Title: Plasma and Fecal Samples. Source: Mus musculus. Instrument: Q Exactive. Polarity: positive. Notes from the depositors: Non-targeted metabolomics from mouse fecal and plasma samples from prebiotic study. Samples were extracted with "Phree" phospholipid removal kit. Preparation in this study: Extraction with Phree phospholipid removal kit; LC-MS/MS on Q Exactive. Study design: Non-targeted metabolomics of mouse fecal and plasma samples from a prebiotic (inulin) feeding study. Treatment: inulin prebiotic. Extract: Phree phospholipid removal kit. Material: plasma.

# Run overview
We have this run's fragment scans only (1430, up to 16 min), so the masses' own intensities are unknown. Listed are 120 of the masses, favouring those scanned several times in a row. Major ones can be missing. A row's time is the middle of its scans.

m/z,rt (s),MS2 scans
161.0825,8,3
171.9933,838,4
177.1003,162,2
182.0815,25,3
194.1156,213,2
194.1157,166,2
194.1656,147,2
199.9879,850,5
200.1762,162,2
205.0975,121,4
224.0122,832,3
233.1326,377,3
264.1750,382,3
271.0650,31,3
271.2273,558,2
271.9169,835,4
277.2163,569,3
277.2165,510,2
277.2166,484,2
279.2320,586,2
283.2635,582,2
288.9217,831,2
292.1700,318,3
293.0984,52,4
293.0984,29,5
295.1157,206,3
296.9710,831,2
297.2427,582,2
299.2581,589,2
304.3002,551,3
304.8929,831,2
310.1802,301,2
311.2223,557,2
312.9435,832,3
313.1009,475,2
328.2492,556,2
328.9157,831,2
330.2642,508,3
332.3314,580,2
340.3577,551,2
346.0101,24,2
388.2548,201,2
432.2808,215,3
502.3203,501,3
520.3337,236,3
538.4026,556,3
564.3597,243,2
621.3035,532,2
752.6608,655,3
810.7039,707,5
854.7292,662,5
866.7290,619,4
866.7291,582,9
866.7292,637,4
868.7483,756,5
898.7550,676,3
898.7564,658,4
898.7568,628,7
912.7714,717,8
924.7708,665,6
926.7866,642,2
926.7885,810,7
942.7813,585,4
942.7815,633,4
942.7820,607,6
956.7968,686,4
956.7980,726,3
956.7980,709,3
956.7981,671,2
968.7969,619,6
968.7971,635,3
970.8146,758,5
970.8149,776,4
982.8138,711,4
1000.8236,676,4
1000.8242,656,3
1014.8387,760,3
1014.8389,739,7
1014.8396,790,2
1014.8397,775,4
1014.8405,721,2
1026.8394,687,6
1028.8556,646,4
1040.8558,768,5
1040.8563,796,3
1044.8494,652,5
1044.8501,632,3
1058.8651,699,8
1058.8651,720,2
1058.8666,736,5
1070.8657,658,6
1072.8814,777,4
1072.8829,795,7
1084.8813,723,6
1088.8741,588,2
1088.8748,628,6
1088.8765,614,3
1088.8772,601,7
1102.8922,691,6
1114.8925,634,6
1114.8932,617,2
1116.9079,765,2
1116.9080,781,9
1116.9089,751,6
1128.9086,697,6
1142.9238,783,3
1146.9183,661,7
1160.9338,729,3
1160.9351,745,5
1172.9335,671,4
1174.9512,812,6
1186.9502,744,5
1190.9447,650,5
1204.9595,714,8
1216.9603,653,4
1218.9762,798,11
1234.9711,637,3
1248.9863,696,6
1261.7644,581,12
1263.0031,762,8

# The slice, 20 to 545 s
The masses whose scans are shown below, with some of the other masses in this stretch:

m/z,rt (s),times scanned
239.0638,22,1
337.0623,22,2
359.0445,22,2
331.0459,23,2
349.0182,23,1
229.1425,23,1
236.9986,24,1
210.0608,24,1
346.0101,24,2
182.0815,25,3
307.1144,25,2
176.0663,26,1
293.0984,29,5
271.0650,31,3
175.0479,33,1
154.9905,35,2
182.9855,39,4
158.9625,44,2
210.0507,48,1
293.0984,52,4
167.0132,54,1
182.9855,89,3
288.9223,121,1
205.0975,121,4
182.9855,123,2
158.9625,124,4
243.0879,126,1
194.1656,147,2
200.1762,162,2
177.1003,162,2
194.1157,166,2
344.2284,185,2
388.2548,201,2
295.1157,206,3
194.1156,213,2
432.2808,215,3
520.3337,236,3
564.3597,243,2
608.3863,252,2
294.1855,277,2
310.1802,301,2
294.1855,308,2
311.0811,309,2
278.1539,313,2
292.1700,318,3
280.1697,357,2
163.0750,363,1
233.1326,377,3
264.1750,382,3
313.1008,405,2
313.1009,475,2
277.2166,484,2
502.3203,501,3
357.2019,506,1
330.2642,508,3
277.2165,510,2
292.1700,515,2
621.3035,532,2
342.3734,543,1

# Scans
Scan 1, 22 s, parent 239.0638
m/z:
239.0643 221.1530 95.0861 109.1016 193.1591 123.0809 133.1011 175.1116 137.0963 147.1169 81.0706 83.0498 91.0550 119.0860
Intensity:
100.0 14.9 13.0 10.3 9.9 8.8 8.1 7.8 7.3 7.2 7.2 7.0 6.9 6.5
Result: Ion formula C8H12N2NaO5+; adduct and structure open. Another ion of the same compound would help confirm this.

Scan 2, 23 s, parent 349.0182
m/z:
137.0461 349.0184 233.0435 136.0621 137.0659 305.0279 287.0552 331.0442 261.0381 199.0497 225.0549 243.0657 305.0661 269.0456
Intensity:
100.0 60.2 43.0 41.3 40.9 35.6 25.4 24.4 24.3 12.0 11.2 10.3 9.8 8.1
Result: Mass differences fit CO2 to 305.0279. Small ions: 137.0461 C5H5N4O+, 136.0621 C5H6N5+. Possible markers: 136.0621 (protonated adenine).

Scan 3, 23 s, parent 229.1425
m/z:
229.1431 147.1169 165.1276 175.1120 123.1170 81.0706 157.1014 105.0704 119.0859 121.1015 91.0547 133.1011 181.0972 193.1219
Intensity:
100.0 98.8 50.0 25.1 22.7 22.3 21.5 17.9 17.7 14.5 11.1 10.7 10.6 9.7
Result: Mass differences fit CH2O2 + H2O to 165.1276. Likely the lipid FA 12:2;O2 (C12H20O4, [M+H]+).

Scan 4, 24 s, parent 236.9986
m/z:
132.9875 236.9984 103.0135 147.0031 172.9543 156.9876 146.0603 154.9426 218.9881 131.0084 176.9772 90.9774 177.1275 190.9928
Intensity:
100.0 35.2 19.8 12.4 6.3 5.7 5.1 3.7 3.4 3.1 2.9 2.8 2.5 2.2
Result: Reads as inorganic or metal-containing ion. A better scan would help confirm this.

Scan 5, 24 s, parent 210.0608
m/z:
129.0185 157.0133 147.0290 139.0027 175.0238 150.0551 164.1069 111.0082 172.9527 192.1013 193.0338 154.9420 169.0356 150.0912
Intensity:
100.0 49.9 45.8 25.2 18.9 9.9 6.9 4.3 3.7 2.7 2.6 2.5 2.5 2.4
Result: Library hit: Citric acid; C6H8O7; [M+NH4]+; O=C(O)CC(O)(CC(=O)O)C(=O)O. Regioisomers cannot be ruled out by MS2. Belongs to Organic acids and derivatives > Carboxylic acids and derivatives.

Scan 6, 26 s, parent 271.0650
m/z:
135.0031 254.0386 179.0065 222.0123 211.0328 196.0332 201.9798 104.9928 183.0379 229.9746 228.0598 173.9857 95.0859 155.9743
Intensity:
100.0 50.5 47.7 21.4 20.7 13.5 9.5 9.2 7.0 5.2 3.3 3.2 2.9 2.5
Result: Mass differences fit NH3 to 254.0386, C2H5NO2 to 196.0332.

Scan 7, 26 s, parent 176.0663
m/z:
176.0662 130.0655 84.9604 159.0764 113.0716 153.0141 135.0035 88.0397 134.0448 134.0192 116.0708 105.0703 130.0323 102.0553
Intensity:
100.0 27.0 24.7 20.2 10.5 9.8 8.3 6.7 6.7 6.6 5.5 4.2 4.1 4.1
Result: Mass differences fit C3H6 to 134.0192. Best ion formula, uncertain: C5H10N3O4+. The call may need more than this one scan.

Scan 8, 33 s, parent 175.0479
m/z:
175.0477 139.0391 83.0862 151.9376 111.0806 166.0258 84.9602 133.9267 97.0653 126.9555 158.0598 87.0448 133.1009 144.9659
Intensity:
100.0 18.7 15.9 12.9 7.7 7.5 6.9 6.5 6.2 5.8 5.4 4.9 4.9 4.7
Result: Ion formula C7H8N2NaO2+; adduct and structure open. Another ion of the same compound would help confirm this.

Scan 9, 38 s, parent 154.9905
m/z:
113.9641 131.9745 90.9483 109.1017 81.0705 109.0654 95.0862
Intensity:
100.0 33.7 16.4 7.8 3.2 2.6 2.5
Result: Likely iron adduct ion: FeC4H7N2O+.

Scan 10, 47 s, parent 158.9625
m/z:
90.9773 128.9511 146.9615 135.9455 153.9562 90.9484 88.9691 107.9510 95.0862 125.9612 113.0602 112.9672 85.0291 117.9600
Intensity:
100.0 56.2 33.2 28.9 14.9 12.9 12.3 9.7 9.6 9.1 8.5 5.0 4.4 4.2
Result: Reads as salt cluster ion.

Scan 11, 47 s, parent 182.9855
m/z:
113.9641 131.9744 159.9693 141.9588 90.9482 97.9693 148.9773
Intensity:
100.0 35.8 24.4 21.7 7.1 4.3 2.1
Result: Reads as inorganic or metal-containing ion.

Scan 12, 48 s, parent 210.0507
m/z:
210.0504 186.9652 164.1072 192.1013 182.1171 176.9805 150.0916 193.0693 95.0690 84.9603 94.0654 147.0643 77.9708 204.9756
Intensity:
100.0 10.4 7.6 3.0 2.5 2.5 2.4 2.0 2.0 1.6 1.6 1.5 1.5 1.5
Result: No annotation.

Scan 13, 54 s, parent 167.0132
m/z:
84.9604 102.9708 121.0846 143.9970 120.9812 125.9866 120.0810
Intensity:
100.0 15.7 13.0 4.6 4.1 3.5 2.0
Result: Reads as inorganic or metal-containing ion.

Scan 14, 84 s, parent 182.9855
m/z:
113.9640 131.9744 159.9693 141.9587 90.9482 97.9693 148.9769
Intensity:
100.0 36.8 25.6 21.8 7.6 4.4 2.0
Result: Reads as inorganic or metal-containing ion.

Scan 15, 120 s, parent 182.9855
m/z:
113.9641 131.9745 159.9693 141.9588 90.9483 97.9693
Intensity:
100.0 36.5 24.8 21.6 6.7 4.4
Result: Reads as inorganic or metal-containing ion.

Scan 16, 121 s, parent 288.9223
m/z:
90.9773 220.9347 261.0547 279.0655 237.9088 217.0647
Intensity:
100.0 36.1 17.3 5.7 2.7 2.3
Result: Reads as inorganic or metal-containing ion.

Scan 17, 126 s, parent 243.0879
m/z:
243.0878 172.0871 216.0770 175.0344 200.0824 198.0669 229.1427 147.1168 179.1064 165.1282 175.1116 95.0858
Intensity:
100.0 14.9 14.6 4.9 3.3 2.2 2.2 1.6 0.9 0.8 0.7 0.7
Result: Mass differences fit HCN to 216.0770, HNCO to 200.0824, CH3NO to 198.0669. [M+H]+ of C12H10N4O2, probably lumichrome, Cc1cc2nc3[nH]c(=O)[nH]c(=O)c3nc2cc1C. Class: Pteridines and derivatives.
Structure candidates for C12H10N4O2 [M+H]+, most likely first: lumichrome, Cc1cc2nc3[nH]c(=O)[nH]c(=O)c3nc2cc1C, p=75%; none of these, p=25%

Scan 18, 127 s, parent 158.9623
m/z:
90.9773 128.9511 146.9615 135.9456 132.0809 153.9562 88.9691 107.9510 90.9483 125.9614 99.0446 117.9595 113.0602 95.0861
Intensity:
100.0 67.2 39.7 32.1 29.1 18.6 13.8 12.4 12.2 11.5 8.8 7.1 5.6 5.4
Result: Reads as salt cluster ion.

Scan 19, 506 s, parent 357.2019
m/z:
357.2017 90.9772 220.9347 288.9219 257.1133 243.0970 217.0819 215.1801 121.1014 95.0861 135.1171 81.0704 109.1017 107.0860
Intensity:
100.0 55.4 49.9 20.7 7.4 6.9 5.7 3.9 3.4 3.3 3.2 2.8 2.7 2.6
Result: Small ions: 135.1171 C10H15+, 121.1014 C9H13+, 95.0861 C7H11+, 81.0704 C6H9+.

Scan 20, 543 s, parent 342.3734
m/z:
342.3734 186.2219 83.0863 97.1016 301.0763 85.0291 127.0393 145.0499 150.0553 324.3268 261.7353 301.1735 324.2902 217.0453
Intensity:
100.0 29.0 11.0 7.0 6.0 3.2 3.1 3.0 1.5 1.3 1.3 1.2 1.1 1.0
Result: Small ions: 97.1016 C7H13+, 83.0863 C6H11+. Tentative formulas, best first: C22H48NO+ 0.77. Top candidate: [M+H]+ of C22H47NO.

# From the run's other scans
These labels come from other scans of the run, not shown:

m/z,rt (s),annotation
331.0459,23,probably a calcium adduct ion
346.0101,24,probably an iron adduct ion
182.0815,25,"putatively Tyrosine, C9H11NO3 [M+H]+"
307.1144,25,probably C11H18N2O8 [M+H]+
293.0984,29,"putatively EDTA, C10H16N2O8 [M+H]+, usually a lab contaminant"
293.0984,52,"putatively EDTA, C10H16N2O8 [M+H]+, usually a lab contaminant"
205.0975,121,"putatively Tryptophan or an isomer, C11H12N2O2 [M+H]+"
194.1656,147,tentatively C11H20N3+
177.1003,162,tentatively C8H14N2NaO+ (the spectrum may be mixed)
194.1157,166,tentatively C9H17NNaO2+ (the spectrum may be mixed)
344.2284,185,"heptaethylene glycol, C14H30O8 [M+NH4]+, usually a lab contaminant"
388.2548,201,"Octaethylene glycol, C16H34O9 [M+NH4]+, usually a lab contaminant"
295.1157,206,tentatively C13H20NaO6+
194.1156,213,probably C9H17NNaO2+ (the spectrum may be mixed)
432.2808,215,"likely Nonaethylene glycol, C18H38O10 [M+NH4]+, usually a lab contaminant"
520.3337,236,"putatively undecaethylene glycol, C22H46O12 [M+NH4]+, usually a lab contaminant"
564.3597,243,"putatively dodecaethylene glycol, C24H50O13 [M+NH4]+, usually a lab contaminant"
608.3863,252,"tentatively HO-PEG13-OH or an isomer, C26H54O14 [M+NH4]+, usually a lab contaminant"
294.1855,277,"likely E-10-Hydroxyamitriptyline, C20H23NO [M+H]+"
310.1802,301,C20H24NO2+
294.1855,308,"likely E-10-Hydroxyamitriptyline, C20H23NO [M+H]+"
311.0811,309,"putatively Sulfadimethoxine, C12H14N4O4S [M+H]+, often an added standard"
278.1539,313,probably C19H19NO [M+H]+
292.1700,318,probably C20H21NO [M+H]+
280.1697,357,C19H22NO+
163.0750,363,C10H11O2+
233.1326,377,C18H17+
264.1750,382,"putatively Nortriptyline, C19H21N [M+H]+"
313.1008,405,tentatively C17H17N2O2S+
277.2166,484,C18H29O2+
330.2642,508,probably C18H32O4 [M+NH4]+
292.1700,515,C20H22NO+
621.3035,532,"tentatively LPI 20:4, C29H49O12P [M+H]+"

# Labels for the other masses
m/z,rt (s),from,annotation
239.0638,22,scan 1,probably C8H12N2NaO5+
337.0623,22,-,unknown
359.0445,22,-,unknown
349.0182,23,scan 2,unknown
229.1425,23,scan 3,"likely FA 12:2;O2, C12H20O4 [M+H]+"
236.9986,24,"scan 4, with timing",probably [M+2Na-H]+ of the molecule that gives 210.0608 (putatively Citric acid)
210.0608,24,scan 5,"putatively Citric acid, C6H8O7 [M+NH4]+"
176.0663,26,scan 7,tentatively C5H10N3O4+
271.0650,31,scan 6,unknown
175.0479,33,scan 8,probably C7H8N2NaO2+
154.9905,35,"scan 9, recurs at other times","probably an iron adduct ion (perhaps background, or a peak's tail)"
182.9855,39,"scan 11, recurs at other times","probably an inorganic or metal-containing ion (perhaps background, or a peak's tail)"
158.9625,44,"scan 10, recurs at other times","probably a salt cluster ion (perhaps background, or a peak's tail)"
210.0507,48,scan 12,unknown
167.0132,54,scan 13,probably an inorganic or metal-containing ion
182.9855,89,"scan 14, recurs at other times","probably an inorganic or metal-containing ion (perhaps background, or a peak's tail)"
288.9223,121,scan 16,probably an inorganic or metal-containing ion
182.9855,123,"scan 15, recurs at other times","probably an inorganic or metal-containing ion (perhaps background, or a peak's tail)"
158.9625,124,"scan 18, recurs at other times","probably a salt cluster ion (perhaps background, or a peak's tail)"
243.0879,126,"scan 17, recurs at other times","likely lumichrome, C12H10N4O2 [M+H]+ (perhaps background, or a peak's tail)"
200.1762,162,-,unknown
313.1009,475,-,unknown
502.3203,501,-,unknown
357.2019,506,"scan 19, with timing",probably [M+2Na-H]+ of the molecule that gives 330.2642 (C18H32O4)
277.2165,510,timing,probably [M+H-2H2O]+ of the molecule that gives 330.2642 (C18H32O4)
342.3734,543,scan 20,unknown

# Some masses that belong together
- At 24 s, 2 masses probably come from one molecule, putatively Citric acid (C6H8O7): 210.0608 [M+NH4]+ and 236.9986 [M+2Na-H]+.
- At 508 s, 3 masses probably come from one molecule, C18H32O4: 330.2642 [M+NH4]+, 277.2165 [M+H-2H2O]+ and 357.2019 [M+2Na-H]+.